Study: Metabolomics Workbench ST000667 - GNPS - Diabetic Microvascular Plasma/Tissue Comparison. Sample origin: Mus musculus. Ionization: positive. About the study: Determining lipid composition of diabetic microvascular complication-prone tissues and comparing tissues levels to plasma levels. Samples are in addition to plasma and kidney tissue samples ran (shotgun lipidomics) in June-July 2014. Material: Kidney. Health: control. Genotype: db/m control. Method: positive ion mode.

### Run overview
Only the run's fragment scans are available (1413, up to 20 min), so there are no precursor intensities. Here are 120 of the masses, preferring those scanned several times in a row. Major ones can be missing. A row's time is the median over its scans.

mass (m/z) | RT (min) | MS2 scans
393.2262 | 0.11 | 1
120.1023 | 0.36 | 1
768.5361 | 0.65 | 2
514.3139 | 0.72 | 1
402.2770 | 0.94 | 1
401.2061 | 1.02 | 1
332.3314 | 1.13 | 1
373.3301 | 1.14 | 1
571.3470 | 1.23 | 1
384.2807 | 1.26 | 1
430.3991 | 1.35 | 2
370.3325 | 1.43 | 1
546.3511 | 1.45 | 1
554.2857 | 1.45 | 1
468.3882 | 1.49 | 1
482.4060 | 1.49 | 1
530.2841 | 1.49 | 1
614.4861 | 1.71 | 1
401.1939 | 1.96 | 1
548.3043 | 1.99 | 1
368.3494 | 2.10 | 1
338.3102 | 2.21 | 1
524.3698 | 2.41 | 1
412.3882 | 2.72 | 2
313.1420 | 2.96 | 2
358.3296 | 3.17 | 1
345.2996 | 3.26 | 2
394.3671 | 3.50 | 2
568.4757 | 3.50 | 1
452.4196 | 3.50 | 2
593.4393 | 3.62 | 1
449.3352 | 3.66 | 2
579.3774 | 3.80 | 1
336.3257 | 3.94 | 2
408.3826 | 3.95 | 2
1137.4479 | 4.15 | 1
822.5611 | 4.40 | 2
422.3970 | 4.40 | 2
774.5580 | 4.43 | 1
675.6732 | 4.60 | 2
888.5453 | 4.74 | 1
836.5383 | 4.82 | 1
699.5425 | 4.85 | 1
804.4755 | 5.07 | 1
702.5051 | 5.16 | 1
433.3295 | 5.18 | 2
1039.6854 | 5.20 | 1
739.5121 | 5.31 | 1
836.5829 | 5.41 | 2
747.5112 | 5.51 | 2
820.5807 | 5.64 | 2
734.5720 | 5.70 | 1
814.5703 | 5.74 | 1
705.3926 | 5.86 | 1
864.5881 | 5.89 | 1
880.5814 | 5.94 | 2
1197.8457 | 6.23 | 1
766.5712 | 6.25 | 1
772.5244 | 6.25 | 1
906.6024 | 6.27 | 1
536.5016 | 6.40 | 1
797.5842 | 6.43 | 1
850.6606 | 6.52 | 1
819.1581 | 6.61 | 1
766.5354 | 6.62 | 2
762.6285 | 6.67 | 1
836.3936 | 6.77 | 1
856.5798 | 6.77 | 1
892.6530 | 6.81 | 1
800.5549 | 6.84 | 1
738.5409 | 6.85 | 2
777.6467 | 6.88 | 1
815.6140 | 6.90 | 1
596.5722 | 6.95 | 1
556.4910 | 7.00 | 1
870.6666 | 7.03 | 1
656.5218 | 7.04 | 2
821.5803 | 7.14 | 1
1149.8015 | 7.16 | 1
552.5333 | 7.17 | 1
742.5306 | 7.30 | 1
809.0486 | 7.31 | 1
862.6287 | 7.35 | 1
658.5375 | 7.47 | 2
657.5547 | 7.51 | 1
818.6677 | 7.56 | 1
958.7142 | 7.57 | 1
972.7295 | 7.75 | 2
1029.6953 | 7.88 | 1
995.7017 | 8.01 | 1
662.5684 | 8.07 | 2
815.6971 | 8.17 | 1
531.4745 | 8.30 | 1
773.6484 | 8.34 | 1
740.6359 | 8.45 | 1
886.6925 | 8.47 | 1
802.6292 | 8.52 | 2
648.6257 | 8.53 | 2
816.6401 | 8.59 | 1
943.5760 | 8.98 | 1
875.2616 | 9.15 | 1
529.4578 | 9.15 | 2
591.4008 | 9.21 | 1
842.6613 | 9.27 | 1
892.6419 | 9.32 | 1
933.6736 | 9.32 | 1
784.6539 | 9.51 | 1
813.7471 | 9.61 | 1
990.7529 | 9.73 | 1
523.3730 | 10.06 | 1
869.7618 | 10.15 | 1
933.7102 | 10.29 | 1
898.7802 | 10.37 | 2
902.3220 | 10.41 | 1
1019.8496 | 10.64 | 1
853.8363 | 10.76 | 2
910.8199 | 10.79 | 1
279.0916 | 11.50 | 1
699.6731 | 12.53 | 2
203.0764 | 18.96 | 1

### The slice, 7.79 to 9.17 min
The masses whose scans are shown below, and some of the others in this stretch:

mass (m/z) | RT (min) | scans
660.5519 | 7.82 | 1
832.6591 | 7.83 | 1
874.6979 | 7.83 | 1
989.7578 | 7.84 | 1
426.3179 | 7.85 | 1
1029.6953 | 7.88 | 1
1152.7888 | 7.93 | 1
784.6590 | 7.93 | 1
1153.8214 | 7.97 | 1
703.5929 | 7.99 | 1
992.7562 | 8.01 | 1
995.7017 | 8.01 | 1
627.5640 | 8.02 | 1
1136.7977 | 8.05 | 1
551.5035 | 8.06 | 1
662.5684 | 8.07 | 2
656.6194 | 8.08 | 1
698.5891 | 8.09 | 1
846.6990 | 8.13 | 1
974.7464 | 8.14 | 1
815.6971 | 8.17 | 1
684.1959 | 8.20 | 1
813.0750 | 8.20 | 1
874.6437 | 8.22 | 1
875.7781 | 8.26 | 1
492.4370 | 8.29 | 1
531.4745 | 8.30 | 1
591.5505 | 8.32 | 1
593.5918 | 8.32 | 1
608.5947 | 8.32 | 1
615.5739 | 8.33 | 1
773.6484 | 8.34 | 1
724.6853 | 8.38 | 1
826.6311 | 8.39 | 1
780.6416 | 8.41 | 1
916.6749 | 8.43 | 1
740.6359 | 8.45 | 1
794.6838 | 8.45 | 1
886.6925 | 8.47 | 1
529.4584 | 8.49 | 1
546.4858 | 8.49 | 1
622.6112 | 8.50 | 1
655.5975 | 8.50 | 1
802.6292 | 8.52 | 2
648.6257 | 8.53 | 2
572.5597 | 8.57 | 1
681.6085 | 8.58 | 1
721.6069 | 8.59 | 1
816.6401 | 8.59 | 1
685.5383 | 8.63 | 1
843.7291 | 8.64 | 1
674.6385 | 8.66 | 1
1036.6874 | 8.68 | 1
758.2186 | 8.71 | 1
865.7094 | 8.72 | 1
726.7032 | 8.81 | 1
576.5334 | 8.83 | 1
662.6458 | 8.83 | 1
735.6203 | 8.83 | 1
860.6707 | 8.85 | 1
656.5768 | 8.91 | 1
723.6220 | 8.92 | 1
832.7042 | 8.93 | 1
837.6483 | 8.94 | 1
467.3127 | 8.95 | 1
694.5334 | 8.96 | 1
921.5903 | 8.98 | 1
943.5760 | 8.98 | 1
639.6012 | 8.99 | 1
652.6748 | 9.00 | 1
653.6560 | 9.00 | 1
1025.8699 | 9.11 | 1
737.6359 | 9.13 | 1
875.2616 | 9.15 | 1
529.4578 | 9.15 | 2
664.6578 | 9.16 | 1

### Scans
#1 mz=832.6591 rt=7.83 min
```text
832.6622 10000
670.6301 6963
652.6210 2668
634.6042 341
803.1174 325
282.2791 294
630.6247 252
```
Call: Probably HexCer 42:2;O2, C48H91NO8, as [M+Na]+. This ion alone may not settle the call.
Fragment ions:
- 282.2791 C18H36NO+
- 652.6210 C41H82NO4+
- 832.6622 C48H91NNaO8+ precursor

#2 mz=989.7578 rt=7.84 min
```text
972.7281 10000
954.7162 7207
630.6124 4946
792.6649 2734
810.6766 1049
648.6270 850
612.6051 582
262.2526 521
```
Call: Ion formula C54H105N2O13+; adduct and structure open. This ion alone may not settle the call.

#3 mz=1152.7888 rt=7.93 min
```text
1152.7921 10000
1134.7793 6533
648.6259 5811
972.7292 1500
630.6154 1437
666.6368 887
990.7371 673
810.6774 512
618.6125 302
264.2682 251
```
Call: Ion C60H114NO19+, likely [M+H]+ of C60H113NO19; structure open. Likely class: Sphingolipids.
Chance of each structure for C60H113NO19 [M+H]+:
- 9% CCCCCCCCCCCCCC=CC(O)C(COC1OC(CO)C(OC2OC(CO)C(OC3OC(CO)C(O)C(O)C3O)C(O)C2O)C(O)C1O)NC(=O)C(O)CCCCCCCCCCCCCCCCCCCCCC
- 6% Gb3Cer t18:0/24:1, CCCCCCCCC=CCCCCCCCCCCCCCC(=O)NC(COC1OC(CO)C(OC2OC(CO)C(OC3OC(CO)C(O)C(O)C3O)C(O)C2O)C(O)C1O)C(O)C(O)CCCCCCCCCCCCCC
- 6% iGb3Cer t18:0/24:1, CCCCCCCCC=CCCCCCCCCCCCCCC(=O)NC(COC1OC(CO)C(OC2OC(CO)C(O)C(OC3OC(CO)C(O)C(O)C3O)C2O)C(O)C1O)C(O)C(O)CCCCCCCCCCCCCC
- 4% CCCCCCCCCCCCCC=CC(O)C(COC1OC(CO)C(OC2OC(CO)C(O)C(OC3OC(CO)C(O)C(O)C3O)C2O)C(O)C1O)NC(=O)C(O)CCCCCCCCCCCCCCCCCCCCCC (in silico)
- 75% not listed
Fragment ions:
- 648.6259 C42H82NO3+
- 666.6368 C42H84NO4+
- 1152.7921 C60H114NO19+ precursor

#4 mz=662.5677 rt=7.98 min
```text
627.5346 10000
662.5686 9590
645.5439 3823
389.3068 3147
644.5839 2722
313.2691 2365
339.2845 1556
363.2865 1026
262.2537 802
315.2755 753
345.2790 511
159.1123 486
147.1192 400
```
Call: Ion C41H76NO5+, likely [M+NH4]+ of C41H72O5; structure open. Likely class: Glycerolipids.
Fragment ions:
- 262.2537 C18H32N+
- 345.2790 C23H37O2+
- 389.3068 C25H41O3+
- 627.5346 C41H71O4+
- 645.5439 C41H73O5+
- 662.5686 C41H76NO5+ precursor

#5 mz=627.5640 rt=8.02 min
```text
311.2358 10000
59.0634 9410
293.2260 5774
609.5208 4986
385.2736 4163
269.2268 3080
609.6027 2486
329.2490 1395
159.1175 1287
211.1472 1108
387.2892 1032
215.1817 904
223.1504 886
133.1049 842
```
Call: Ion formula C37H75N2O5+; adduct and structure open. This ion alone may not settle the call.
Fragment ions:
- 159.1175 C12H15+
- 211.1472 C16H19+
- 269.2268 C20H29+
- 293.2260 C22H29+
- 311.2358 C22H31O+
- 329.2490 C22H33O2+

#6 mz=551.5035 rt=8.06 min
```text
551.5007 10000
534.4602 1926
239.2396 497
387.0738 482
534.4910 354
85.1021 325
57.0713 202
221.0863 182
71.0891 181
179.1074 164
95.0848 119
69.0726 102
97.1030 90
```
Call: Small ions: 95.0848 C7H11+, 85.1021 C6H13+.

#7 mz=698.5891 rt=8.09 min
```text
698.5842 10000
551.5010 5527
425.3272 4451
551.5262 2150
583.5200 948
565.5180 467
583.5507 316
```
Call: Likely inorganic or metal-containing ion.

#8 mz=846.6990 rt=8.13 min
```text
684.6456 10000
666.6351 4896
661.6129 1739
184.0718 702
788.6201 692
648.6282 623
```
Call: Ion formula C48H96NO10+; adduct and structure open. Likely class: Sphingolipids.
Fragment ions:
- 648.6282 C42H82NO3+
- 666.6351 C46H82O2+•
- 684.6456 C46H84O3+•

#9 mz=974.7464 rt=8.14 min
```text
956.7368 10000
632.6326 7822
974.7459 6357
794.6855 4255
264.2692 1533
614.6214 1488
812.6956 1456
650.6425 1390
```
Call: Ion C54H104NO13+, likely [M+H]+ of C54H103NO13; structure open. Likely class: Sphingolipids.
Fragment ions:
- 264.2692 C18H34N+
- 614.6214 C42H80NO+
- 632.6326 C42H82NO2+
- 650.6425 C42H84NO3+
- 794.6855 C48H92NO7+
- 812.6956 C48H94NO8+
- 956.7368 C54H102NO12+
- 974.7459 C54H104NO13+ precursor

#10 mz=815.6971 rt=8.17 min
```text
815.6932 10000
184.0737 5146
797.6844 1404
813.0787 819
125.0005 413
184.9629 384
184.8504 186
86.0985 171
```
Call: SM 42:1;O2, C47H95N2O6P, [M+H]+; sphingomyelin by its class-specific fragments.
Fragment ions:
- 125.0005 C2H6O4P+
- 184.0737 C5H15NO4P+
- 815.6932 C47H96N2O6P+ precursor

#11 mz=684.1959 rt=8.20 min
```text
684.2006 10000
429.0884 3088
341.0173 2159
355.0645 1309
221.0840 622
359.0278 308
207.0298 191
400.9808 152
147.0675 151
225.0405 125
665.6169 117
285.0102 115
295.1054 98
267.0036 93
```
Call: Likely siloxane background ion.

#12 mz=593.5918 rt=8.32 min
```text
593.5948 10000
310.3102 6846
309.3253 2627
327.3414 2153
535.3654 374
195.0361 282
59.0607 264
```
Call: Likely CCCCCCCCCCCCCCCCCC(=O)NCCNC(=O)CCCCCCCCCCCCCCCCC or a close isomer (C38H76N2O2, [M+H]+).
Fragment ions:
- 309.3253 C20H41N2+
- 310.3102 C20H40NO+
- 593.5948 C38H77N2O2+ precursor

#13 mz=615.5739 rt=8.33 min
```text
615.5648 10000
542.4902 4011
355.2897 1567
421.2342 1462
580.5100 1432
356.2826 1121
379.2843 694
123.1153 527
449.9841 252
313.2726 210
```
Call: Elutes with scan 12, and together they fit one molecule, C38H76N2O2, as [M+H]+ there and [M+Na]+ here. The ion is then C38H76N2NaO2+.

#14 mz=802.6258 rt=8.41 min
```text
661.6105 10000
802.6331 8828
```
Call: phosphatidylethanolamine; PE 40:1; C45H88NO8P; [M+H]+.
Fragment ions:
- 661.6105 C43H81O4+
- 802.6331 C45H89NO8P+ precursor

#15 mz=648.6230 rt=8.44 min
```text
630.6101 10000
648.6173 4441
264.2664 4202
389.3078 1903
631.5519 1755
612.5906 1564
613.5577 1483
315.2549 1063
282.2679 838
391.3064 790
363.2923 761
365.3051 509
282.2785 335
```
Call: ceramide; Cer 18:1;O2/24:1; C42H81NO3; [M+H]+.
Fragment ions:
- 365.3051 C23H41O3+

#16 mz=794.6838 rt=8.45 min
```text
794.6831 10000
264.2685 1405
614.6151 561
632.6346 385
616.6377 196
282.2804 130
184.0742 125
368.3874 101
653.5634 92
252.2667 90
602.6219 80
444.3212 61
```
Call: Ion C48H92NO7+, likely [M+H-H2O]+ of C48H93NO8; structure open. Likely class: Sphingolipids.
Fragment ions:
- 264.2685 C18H34N+
- 282.2804 C18H36NO+
- 368.3874 C24H50NO+
- 602.6219 C41H80NO+
- 616.6377 C42H82NO+
- 632.6346 C42H82NO2+
- 794.6831 C48H92NO7+ precursor

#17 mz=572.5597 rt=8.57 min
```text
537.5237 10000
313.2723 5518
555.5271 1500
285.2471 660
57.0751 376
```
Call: Ion formula probably C35H74NO4+.
Fragment ions:
- 313.2723 C19H37O3+
- 537.5237 C35H69O3+

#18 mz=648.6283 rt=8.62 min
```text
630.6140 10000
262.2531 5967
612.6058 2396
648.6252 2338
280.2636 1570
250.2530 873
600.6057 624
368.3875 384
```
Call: Ion formula C42H82NO3+; adduct and structure open.

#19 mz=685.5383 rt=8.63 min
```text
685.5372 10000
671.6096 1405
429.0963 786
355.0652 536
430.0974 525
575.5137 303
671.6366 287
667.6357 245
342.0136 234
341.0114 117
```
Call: Ion formula probably C41H74NaO6+. This ion alone may not settle the call.

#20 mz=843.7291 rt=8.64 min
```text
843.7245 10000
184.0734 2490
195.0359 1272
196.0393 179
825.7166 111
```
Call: [M+H]+ of SM 44:1;O2, C49H99N2O6P (rule-based lipid annotation).
Fragment ions:
- 184.0734 C5H15NO4P+
- 825.7166 C49H98N2O5P+
- 843.7245 C49H100N2O6P+ precursor

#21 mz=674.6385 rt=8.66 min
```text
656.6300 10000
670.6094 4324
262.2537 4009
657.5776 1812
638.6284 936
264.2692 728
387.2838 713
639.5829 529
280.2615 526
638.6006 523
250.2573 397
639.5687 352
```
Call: A weak lead: Cer 42:0;O2, C42H85NO3, [M+Na]+. This ion alone may not settle the call.
Fragment ions:
- 262.2537 C18H32N+
- 264.2692 C18H34N+
- 280.2615 C16H35NNaO+
- 656.6300 C42H83NNaO2+

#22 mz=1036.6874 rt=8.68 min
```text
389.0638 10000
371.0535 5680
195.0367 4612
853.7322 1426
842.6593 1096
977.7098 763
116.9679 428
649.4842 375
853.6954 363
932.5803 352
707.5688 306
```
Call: Ion formula probably C53H94N7O13+.
Chance of each structure for C53H93N7O13 [M+H]+:
- 11% Surfactin C, CC(C)CCCCCCCCCC1CC(O)=NC(CCC(=O)O)C(O)=NC(CC(C)C)C(O)=NC(CC(C)C)C(O)=NC(C(C)C)C(O)=NC(CC(=O)O)C(O)=NC(CC(C)C)C(O)=NC(CC(C)C)C(=O)O1
- 89% not listed

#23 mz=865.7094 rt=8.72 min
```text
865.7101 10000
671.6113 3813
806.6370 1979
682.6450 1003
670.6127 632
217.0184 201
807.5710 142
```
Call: Elutes with scan 20, and together they fit one molecule, C49H99N2O6P, as [M+H]+ there and [M+Na]+ here. Probably SM 44:1;O2, C49H99N2O6P, as [M+Na]+. This ion alone may not settle the call.
Fragment ions:
- 670.6127 C42H81NNaO3+
- 806.6370 C46H90NNaO6P+
- 865.7101 C49H99N2NaO6P+ precursor

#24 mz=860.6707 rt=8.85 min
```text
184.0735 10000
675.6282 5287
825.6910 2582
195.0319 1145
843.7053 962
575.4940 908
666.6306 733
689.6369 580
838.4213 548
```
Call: Ion formula probably C48H95NO9P+.
Fragment ions:
- 184.0735 C5H15NO4P+
- 675.6282 C44H83O4+

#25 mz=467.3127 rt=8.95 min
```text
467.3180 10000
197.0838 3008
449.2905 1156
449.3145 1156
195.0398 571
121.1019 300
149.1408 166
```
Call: Small ions: 149.1408 C5H17N4O+, 121.1019 C9H13+.

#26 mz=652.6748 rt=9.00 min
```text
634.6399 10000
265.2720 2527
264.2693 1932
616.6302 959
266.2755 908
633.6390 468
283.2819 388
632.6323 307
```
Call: Tentative formulas, best first: C46H86N+ 0.44.

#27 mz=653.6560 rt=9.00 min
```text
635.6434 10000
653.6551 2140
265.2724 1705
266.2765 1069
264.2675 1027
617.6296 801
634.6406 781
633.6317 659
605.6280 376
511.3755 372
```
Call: Tentative formulas, best first: C41H85N2O3+ 0.54. Top candidate: [M+H]+ of C41H84N2O3. Assuming C41H85N2O3+: fragment formulas: 635.6434 C41H83N2O2+, 264.2675 C18H34N+.

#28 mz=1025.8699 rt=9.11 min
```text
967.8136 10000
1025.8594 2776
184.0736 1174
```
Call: Ion formula probably C60H117N2O10+. This ion alone may not settle the call.
Fragment ions:
- 967.8136 C58H111O10+
- 1025.8594 C60H117N2O10+ precursor

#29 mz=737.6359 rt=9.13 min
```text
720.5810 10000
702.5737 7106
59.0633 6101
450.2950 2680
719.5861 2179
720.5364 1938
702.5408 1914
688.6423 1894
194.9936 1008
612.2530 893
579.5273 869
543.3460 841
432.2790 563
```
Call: Ion formula probably C44H85N2O6+. This ion alone may not settle the call.

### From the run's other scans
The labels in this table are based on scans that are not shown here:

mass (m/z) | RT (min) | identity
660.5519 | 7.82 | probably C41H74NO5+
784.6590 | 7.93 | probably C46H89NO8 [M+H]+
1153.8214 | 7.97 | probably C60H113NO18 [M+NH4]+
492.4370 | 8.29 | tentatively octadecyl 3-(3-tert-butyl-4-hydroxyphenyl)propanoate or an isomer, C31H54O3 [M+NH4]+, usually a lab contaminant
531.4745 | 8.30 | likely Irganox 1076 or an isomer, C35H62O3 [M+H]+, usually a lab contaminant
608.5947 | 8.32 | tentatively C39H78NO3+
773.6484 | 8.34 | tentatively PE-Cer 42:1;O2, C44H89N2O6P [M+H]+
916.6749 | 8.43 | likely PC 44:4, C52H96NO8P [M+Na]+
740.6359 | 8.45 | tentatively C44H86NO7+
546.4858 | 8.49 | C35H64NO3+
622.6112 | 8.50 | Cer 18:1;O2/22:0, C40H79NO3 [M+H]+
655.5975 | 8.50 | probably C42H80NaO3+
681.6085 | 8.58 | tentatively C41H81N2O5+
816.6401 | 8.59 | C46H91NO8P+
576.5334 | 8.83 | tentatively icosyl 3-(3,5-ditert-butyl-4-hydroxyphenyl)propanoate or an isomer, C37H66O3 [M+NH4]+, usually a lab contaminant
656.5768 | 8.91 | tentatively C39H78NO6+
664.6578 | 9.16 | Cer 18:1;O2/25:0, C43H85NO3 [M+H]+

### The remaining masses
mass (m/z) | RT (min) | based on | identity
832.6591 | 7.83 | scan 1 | likely HexCer 42:2;O2, C48H91NO8 [M+Na]+
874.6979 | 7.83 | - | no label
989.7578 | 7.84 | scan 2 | probably C54H105N2O13+
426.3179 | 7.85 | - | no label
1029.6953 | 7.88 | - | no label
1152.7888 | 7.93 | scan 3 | probably C60H113NO19 [M+H]+
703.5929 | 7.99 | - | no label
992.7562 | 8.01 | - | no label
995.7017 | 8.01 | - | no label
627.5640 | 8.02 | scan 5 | probably C37H75N2O5+
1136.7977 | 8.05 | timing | probably [M+H]+ of the molecule that gives 1153.8214 (C60H113NO18)
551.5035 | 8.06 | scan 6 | no label
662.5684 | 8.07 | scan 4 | probably C41H72O5 [M+NH4]+
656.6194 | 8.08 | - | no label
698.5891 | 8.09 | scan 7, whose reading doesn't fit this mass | no label
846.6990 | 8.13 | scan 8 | C48H96NO10+
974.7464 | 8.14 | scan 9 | probably C54H103NO13 [M+H]+
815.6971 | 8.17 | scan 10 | SM 42:1;O2, C47H95N2O6P [M+H]+
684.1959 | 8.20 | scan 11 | probably a siloxane background ion
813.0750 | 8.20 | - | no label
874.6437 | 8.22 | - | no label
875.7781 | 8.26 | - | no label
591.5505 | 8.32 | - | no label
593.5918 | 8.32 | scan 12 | likely CCCCCCCCCCCCCCCCCC(=O)NCCNC(=O)CCCCCCCCCCCCCCCCC or an isomer, C38H76N2O2 [M+H]+, usually a lab contaminant
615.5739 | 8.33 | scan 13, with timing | probably [M+Na]+ of the molecule that gives 593.5918 (C38H76N2O2), usually a lab contaminant
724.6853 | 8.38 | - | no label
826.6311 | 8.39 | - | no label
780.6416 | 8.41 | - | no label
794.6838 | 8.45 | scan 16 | probably C48H93NO8 [M+H-H2O]+
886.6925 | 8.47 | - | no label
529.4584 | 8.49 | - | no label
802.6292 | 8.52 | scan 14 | PE 40:1, C45H88NO8P [M+H]+
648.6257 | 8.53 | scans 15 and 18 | Cer 18:1;O2/24:1, C42H81NO3 [M+H]+
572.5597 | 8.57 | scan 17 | tentatively C35H74NO4+
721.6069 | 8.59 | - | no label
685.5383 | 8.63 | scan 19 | tentatively C41H74NaO6+
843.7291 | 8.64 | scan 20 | SM 44:1;O2, C49H99N2O6P [M+H]+
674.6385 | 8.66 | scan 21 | tentatively Cer 42:0;O2, C42H85NO3 [M+Na]+
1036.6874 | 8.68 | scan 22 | tentatively C53H94N7O13+
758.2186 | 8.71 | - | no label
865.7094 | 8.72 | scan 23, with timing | probably [M+Na]+ of the molecule that gives 843.7291 (SM 44:1;O2)
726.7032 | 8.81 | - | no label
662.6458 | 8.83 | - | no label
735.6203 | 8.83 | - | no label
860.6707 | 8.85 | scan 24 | tentatively C48H95NO9P+
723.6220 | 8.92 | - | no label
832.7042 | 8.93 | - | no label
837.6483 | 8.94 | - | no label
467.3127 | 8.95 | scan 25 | no label
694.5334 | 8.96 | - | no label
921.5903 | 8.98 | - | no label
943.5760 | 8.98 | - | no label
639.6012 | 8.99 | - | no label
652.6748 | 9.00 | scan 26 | no label
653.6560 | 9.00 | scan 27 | no label
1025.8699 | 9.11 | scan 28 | tentatively C60H117N2O10+
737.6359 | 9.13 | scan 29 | tentatively C44H85N2O6+
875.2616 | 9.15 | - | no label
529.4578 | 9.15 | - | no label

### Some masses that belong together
- At 7.97 min, 2 masses probably come from one molecule, C60H113NO18: 1153.8214 [M+NH4]+ and 1136.7977 [M+H]+.
- At 8.32 min, 2 masses probably come from one molecule, likely CCCCCCCCCCCCCCCCCC(=O)NCCNC(=O)CCCCCCCCCCCCCCCCC or an isomer (C38H76N2O2), usually a lab contaminant: 593.5918 [M+H]+ and 615.5739 [M+Na]+.
- At 8.64 min, 2 masses probably come from one molecule, SM 44:1;O2 (C49H99N2O6P): 843.7291 [M+H]+ and 865.7094 [M+Na]+.